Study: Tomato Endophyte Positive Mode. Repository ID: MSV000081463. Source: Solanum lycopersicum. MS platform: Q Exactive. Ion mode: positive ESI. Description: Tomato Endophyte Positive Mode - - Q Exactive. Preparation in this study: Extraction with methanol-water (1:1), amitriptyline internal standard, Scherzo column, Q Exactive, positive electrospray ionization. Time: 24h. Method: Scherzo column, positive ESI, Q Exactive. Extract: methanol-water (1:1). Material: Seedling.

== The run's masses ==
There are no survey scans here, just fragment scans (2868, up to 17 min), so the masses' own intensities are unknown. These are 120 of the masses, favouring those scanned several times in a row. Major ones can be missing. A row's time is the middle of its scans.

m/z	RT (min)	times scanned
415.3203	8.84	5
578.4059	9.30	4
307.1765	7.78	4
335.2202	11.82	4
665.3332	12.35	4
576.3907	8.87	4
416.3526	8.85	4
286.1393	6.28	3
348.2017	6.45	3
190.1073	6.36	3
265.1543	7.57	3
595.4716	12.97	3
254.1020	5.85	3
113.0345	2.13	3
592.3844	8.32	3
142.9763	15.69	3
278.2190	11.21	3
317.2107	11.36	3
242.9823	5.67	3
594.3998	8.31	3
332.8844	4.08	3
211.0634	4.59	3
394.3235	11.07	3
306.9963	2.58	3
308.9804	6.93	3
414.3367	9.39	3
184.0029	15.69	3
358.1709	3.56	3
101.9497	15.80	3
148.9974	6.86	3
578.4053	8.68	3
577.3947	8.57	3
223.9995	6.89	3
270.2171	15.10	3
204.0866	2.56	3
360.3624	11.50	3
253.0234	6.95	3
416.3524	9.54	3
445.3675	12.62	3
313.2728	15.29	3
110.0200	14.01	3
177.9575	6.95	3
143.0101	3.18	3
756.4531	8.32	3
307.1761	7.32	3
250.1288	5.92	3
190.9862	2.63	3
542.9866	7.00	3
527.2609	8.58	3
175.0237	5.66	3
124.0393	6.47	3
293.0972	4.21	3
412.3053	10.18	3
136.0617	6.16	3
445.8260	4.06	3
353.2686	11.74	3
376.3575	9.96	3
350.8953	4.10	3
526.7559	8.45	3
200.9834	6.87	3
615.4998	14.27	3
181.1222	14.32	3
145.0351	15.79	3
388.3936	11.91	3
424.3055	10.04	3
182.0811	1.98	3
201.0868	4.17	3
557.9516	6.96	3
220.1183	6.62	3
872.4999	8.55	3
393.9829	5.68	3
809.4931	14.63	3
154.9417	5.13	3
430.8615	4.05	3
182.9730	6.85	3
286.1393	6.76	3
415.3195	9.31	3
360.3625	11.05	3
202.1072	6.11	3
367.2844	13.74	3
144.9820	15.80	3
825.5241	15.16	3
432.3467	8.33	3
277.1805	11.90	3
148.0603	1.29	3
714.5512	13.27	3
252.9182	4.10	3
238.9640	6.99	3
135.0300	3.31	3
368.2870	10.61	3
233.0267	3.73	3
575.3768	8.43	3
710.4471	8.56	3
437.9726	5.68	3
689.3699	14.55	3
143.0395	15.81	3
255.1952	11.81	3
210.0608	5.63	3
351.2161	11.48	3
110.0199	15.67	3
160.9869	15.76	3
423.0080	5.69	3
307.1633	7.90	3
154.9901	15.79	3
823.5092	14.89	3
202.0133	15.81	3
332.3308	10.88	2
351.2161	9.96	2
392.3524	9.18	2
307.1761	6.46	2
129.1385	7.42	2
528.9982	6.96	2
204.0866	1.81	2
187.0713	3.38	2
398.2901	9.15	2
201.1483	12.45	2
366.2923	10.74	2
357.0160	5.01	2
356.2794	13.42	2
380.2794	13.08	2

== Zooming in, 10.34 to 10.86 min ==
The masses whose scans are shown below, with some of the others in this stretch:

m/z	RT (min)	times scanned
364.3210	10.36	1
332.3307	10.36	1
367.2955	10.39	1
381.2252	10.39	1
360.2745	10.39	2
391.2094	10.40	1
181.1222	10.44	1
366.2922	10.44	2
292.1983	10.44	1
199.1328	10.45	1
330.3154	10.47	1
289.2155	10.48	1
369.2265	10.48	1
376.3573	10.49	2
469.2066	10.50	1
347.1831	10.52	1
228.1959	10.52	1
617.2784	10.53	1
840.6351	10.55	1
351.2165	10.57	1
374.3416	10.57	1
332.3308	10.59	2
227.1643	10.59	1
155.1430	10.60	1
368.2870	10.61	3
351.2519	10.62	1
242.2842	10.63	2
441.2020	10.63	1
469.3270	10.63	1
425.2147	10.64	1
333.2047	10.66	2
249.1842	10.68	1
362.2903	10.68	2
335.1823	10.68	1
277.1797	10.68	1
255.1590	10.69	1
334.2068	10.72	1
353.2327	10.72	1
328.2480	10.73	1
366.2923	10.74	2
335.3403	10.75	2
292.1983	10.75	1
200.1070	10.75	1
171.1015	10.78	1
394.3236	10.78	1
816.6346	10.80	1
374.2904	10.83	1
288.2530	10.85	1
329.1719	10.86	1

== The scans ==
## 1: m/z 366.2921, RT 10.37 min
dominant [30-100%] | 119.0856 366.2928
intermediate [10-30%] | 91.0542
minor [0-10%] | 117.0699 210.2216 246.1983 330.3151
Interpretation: Tentative composition C23H41ClN+. Confidence 0.82.
Fragment ions: 366.2928: C23H41ClN+ precursor; 330.3151: C23H40N+ (loss of HCl); 246.1983: C14H29ClN+; 210.2216: C14H28N+; 119.0856: C9H11+; 91.0542: C7H7+

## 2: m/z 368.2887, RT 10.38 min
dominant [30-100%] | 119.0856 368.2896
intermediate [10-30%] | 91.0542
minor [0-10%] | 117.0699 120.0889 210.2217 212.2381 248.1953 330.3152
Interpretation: Tentative composition C23H41ClN+. The selected precursor is its M+2 isotope peak. Confidence 0.69.

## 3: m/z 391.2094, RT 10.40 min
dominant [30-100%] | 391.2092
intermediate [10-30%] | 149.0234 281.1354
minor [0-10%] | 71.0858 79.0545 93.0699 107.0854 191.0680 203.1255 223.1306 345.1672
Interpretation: C20H32NaO6+; most likely C20H32O6 as [M+Na]+. No structure assigned. Confidence 0.98.
Fragment ions: 391.2092: C20H32NaO6+ precursor; 345.1672: C18H26NaO5+ (loss of C2H6O); 281.1354: C13H22NaO5+; 223.1306: C11H20NaO3+; 191.0680: C9H12NaO3+; 149.0234: C8H5O3+; 107.0854: C8H11+; 93.0699: C7H9+; 71.0858: C5H11+

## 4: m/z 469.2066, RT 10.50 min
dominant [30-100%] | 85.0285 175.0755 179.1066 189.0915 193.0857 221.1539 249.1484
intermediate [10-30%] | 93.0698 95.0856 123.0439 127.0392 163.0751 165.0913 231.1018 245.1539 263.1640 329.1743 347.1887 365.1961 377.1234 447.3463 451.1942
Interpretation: The ion is C23H33O10+. Confidence 0.92.
Fragment ions: 451.1942: C23H31O9+ (loss of H2O); 365.1961: C20H29O6+; 329.1743: C20H25O4+; 263.1640: C16H23O3+; 249.1484: C15H21O3+; 245.1539: C16H21O2+; 231.1018: C14H15O3+; 221.1539: C14H21O2+; 193.0857: C11H13O3+; 189.0915: C12H13O2+; 179.1066: C11H15O2+; 175.0755: C11H11O2+; 165.0913: C10H13O2+; 163.0751: C10H11O2+; 127.0392: C6H7O3+; 123.0439: C7H7O2+; 95.0856: C7H11+; 93.0698: C7H9+; 85.0285: C4H5O2+

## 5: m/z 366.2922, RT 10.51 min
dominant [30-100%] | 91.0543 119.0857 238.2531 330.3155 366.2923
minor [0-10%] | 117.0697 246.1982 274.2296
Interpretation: C23H41ClN+; most likely C23H40ClN as [M+H]+. No structure assigned. Confidence 0.71. Likely class: Benzene and substituted derivatives.
Fragment ions: 366.2923: C23H41ClN+ precursor; 330.3155: C23H40N+ (loss of HCl); 274.2296: C16H33ClN+ (loss of C7H8); 238.2531: C16H32N+; 119.0857: C9H11+; 91.0543: C7H7+

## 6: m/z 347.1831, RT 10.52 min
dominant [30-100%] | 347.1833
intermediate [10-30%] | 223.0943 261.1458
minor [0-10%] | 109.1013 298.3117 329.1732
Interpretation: C18H28NaO5+; most likely C18H28O5 as [M+Na]+. No structure assigned. Confidence 0.91.
Fragment ions: 347.1833: C18H28NaO5+ precursor; 329.1732: C18H26NaO4+ (loss of H2O); 261.1458: C14H22NaO3+ (loss of C4H6O2); 223.0943: C10H16NaO4+; 109.1013: C8H13+

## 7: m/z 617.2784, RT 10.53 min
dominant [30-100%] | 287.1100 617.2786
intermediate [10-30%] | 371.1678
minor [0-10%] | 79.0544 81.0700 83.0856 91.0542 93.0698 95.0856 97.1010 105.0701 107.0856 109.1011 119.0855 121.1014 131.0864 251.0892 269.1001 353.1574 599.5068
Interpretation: C27H46NaO14+; most likely C27H46O14 as [M+Na]+. No structure assigned. Confidence 0.94. Likely class: Saccharolipids.
Fragment ions: 617.2786: C27H46NaO14+ precursor; 371.1678: C16H28NaO8+; 353.1574: C16H26NaO7+; 287.1100: C11H20NaO7+; 269.1001: C11H18NaO6+; 251.0892: C11H16NaO5+; 121.1014: C9H13+; 119.0855: C9H11+; 109.1011: C8H13+; 107.0856: C8H11+; 105.0701: C8H9+; 95.0856: C7H11+; 93.0698: C7H9+; 83.0856: C6H11+; 81.0700: C6H9+; 79.0544: C6H7+

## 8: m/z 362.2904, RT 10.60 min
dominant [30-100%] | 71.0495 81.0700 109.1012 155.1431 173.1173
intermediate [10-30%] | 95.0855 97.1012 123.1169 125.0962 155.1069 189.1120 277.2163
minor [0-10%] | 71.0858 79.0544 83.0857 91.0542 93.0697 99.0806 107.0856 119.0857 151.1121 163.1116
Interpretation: A weak lead: FA 19:1;O3, C19H36O5, [M+NH4]+. Confidence 0.64.
Fragment ions: 277.2163: C18H29O2+; 189.1120: C9H17O4+; 173.1173: C9H17O3+; 163.1116: C11H15O+; 155.1431: C10H19O+; 155.1069: C9H15O2+; 151.1121: C10H15O+; 125.0962: C8H13O+; 123.1169: C9H15+; 119.0857: C9H11+; 109.1012: C8H13+; 107.0856: C8H11+; 99.0806: C6H11O+; 97.1012: C7H13+; 95.0855: C7H11+; 93.0697: C7H9+; 91.0542: C7H7+; 83.0857: C6H11+; 81.0700: C6H9+; 79.0544: C6H7+; 71.0858: C5H11+; 71.0495: C4H7O+

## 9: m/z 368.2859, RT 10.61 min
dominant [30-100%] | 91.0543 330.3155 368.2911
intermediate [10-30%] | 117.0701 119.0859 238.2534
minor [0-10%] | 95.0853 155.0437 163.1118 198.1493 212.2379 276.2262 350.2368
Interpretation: Fragments with one fitting formula: 163.1118 C11H15O+, 119.0859 C9H11+, 117.0701 C9H9+, 91.0543 C7H7+. Possible markers: 91.0543 (benzyl or tropylium). Formula: undetermined. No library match.

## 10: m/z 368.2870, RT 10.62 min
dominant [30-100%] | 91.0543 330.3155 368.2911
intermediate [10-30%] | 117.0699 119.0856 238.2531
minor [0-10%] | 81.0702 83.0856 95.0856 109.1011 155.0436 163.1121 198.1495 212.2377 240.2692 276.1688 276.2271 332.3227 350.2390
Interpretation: Fragments with one fitting formula: 163.1121 C11H15O+, 119.0856 C9H11+, 117.0699 C9H9+, 91.0543 C7H7+. Possible markers: 91.0543 (benzyl or tropylium). Formula: undetermined. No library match.

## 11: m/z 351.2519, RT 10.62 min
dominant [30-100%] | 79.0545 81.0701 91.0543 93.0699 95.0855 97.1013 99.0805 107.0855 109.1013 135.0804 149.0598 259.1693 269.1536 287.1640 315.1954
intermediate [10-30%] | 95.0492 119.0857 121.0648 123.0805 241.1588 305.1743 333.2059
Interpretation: Tentative composition C21H35O4+. Confidence 0.53.
Fragment ions: 149.0598: C9H9O2+; 135.0804: C9H11O+; 123.0805: C8H11O+; 121.0648: C8H9O+; 119.0857: C9H11+; 109.1013: C8H13+; 107.0855: C8H11+; 99.0805: C6H11O+; 97.1013: C7H13+; 95.0855: C7H11+; 95.0492: C6H7O+; 93.0699: C7H9+; 91.0543: C7H7+; 81.0701: C6H9+; 79.0545: C6H7+

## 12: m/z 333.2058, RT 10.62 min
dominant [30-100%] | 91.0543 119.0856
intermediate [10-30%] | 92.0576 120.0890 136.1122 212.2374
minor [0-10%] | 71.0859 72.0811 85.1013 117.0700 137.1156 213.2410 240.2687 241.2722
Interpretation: The ion is C20H29O4+. A better scan would help confirm this. Confidence 0.97.
Fragment ions: 119.0856: C9H11+; 117.0700: C9H9+; 91.0543: C7H7+

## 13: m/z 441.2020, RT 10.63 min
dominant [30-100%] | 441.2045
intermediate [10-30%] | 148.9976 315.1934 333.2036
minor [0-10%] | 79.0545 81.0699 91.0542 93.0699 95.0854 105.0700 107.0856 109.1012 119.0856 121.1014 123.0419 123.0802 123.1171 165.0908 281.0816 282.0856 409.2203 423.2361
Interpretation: Fragments with one fitting formula: 121.1014 C9H13+, 119.0856 C9H11+, 107.0856 C8H11+, 95.0854 C7H11+, 93.0699 C7H9+, 91.0542 C7H7+, 81.0699 C6H9+, 79.0545 C6H7+. Formula: undetermined. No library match.

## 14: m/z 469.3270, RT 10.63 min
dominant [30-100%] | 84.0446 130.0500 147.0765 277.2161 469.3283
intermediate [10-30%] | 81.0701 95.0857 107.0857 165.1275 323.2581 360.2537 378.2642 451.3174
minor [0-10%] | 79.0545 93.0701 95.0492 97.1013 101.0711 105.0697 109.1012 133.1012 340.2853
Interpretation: C25H45N2O6+; most likely C25H44N2O6 as [M+H]+. No structure assigned. Confidence 0.90. Likely class: Carboxylic acids and derivatives.
Fragment ions: 469.3283: C25H45N2O6+ precursor; 451.3174: C25H43N2O5+ (loss of H2O); 378.2642: C22H36NO4+ (loss of C3H9NO2); 360.2537: C22H34NO3+; 340.2853: C20H38NO3+; 323.2581: C20H35O3+; 277.2161: C18H29O2+; 165.1275: C11H17O+; 147.0765: C5H11N2O3+; 133.1012: C10H13+; 130.0500: C5H8NO3+; 109.1012: C8H13+; 107.0857: C8H11+; 105.0697: C8H9+; 101.0711: C4H9N2O+; 97.1013: C7H13+; 95.0857: C7H11+; 95.0492: C6H7O+; 93.0701: C7H9+; 84.0446: C4H6NO+; 81.0701: C6H9+; 79.0545: C6H7+

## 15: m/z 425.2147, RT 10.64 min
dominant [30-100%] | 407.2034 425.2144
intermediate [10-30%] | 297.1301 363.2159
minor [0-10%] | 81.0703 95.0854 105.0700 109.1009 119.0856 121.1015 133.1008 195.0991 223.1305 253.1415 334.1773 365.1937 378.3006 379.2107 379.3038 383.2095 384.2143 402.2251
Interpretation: C20H34NaO8+; most likely C20H34O8 as [M+Na]+. No structure assigned. Confidence 0.96.
Fragment ions: 425.2144: C20H34NaO8+ precursor; 407.2034: C20H32NaO7+ (loss of H2O); 379.2107: C19H32NaO6+ (loss of CH2O2); 365.1937: C18H30NaO6+ (loss of C2H4O2); 363.2159: C19H32NaO5+ (loss of CH2O3); 297.1301: C13H22NaO6+; 253.1415: C12H22NaO4+; 223.1305: C11H20NaO3+; 121.1015: C9H13+; 109.1009: C8H13+; 95.0854: C7H11+; 81.0703: C6H9+

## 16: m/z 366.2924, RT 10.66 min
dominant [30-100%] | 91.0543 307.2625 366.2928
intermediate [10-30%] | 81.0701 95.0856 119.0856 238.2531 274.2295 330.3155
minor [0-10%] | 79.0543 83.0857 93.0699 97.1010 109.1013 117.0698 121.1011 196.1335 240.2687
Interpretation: Tentative composition C23H41ClN+. Confidence 0.69.
Fragment ions: 366.2928: C23H41ClN+ precursor; 330.3155: C23H40N+ (loss of HCl); 274.2295: C16H33ClN+ (loss of C7H8); 240.2687: C16H34N+; 238.2531: C16H32N+; 119.0856: C9H11+; 109.1013: C8H13+; 95.0856: C7H11+; 91.0543: C7H7+; 83.0857: C6H11+; 81.0701: C6H9+

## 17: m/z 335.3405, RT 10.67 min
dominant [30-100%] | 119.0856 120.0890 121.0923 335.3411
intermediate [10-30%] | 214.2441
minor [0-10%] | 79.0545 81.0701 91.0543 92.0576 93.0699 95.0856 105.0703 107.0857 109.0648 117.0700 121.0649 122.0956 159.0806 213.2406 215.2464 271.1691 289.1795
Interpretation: Fragments with one fitting formula: 121.0649 C8H9O+, 119.0856 C9H11+, 95.0856 C7H11+, 93.0699 C7H9+, 91.0543 C7H7+, 81.0701 C6H9+, 79.0545 C6H7+. Formula: undetermined. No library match.

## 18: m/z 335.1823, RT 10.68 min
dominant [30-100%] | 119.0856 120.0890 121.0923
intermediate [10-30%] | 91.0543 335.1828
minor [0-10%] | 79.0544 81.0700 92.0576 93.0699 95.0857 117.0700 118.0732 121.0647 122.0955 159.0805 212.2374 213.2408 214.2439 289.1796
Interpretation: Tentative composition C17H28NaO5+.

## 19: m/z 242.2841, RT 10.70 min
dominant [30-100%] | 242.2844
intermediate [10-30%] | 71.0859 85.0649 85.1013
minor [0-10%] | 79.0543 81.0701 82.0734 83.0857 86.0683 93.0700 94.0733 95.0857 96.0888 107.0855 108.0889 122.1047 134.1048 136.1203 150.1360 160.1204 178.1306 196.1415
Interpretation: The ion is C16H36N+.

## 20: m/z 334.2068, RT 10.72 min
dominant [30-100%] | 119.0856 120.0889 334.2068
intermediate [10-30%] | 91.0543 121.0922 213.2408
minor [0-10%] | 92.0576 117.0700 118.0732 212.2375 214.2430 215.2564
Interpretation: C18H30NaO4+; most likely C18H30O4 as [M+Na]+. No structure assigned. The selected precursor is its M+1 isotope peak. Confidence 0.75.

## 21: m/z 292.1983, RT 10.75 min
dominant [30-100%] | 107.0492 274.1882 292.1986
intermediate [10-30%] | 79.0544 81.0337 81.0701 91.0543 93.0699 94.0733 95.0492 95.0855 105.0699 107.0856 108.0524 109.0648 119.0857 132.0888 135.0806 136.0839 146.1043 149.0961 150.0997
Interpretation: The ion is C18H27O3+. The selected precursor is its M+1 isotope peak. Confidence 0.98.

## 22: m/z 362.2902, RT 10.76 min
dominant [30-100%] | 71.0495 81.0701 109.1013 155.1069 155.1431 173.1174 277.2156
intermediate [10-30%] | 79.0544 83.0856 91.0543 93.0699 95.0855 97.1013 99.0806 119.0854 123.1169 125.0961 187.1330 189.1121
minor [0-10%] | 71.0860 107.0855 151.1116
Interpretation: A weak lead: FA 19:1;O3, C19H36O5, [M+NH4]+. Confidence 0.64.
Fragment ions: 277.2156: C18H29O2+; 189.1121: C9H17O4+; 187.1330: C10H19O3+; 173.1174: C9H17O3+; 155.1431: C10H19O+; 155.1069: C9H15O2+; 151.1116: C10H15O+; 125.0961: C8H13O+; 123.1169: C9H15+; 119.0854: C9H11+; 109.1013: C8H13+; 107.0855: C8H11+; 99.0806: C6H11O+; 97.1013: C7H13+; 95.0855: C7H11+; 93.0699: C7H9+; 91.0543: C7H7+; 83.0856: C6H11+; 81.0701: C6H9+; 79.0544: C6H7+; 71.0860: C5H11+; 71.0495: C4H7O+

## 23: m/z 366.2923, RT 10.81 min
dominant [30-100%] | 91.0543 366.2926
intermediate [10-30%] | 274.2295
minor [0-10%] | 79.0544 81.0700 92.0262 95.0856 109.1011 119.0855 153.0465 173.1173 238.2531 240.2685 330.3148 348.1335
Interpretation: C23H41ClN+; most likely C23H41ClN as [M]+. No structure assigned. Confidence 0.85. Likely class: Benzene and substituted derivatives.
Candidates for C23H41ClN [M]+, with the chance of each: CCCCCCCCCCCCCC(Cl)[N+](C)(C)Cc1ccccc1 (in silico) (0.11); CCCCCCCCCCCCC(Cl)C[N+](C)(C)Cc1ccccc1 (in silico) (0.04); something else (0.85)
Fragment ions: 366.2926: C23H41ClN+ precursor; 274.2295: C16H33ClN+ (loss of C7H8); 240.2685: C16H34N+; 238.2531: C16H32N+; 153.0465: C9H10Cl+; 119.0855: C9H11+; 92.0262: C3H7ClN+; 91.0543: C7H7+

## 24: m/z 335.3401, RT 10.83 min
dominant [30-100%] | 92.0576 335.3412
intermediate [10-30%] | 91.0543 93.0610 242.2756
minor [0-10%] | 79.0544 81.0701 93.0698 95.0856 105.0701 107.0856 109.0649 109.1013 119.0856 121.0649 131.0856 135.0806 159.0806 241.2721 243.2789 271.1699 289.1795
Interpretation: Fragments with one fitting formula: 135.0806 C9H11O+, 131.0856 C10H11+, 121.0649 C8H9O+, 119.0856 C9H11+, 109.1013 C8H13+, 109.0649 C7H9O+, 107.0856 C8H11+, 105.0701 C8H9+, 95.0856 C7H11+, 93.0698 C7H9+, 91.0543 C7H7+, 81.0701 C6H9+, 79.0544 C6H7+. Possible markers: 91.0543 (benzyl or tropylium). Formula: undetermined. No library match.

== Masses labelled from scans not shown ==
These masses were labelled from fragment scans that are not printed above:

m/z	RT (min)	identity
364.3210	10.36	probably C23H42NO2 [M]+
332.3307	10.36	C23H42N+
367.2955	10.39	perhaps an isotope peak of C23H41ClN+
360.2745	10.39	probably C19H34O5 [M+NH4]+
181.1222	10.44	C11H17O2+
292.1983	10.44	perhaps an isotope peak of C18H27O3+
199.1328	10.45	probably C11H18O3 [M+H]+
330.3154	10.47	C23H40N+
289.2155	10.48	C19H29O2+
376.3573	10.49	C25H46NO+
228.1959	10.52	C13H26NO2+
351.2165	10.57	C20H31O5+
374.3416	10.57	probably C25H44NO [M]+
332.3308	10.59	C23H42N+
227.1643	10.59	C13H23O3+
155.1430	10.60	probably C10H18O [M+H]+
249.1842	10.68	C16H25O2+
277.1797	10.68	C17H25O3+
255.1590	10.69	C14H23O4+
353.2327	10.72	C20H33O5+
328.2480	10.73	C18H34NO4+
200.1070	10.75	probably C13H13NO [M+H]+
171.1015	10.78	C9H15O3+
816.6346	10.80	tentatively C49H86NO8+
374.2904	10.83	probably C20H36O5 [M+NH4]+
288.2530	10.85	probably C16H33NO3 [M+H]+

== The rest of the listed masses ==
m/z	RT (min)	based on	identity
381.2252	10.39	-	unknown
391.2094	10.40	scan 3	probably C20H32O6 [M+Na]+
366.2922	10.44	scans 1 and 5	probably C23H40ClN [M+H]+
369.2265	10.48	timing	probably [M+H]+ of the molecule that gives 391.2094 (C20H32O6)
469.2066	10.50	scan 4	C23H33O10+
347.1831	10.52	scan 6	probably C18H28O5 [M+Na]+
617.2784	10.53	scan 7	probably C27H46O14 [M+Na]+
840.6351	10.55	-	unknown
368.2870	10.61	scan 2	perhaps an isotope peak of C23H41ClN+
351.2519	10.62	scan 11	tentatively C21H35O4+
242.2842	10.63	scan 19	probably C16H36N+
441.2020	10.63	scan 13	unknown
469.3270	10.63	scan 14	probably C25H44N2O6 [M+H]+
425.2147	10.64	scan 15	probably C20H34O8 [M+Na]+
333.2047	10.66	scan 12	probably C20H29O4+
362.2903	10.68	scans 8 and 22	tentatively FA 19:1;O3, C19H36O5 [M+NH4]+
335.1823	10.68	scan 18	tentatively C17H28NaO5+
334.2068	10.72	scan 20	perhaps an isotope peak of C18H30NaO4+
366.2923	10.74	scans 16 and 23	probably C23H41ClN [M]+
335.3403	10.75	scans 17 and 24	unknown
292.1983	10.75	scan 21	perhaps an isotope peak of C18H27O3+
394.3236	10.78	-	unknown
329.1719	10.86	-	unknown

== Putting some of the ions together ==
- At 10.40 min, 2 masses probably come from one molecule, C20H32O6: 391.2094 [M+Na]+ and 369.2265 [M+H]+.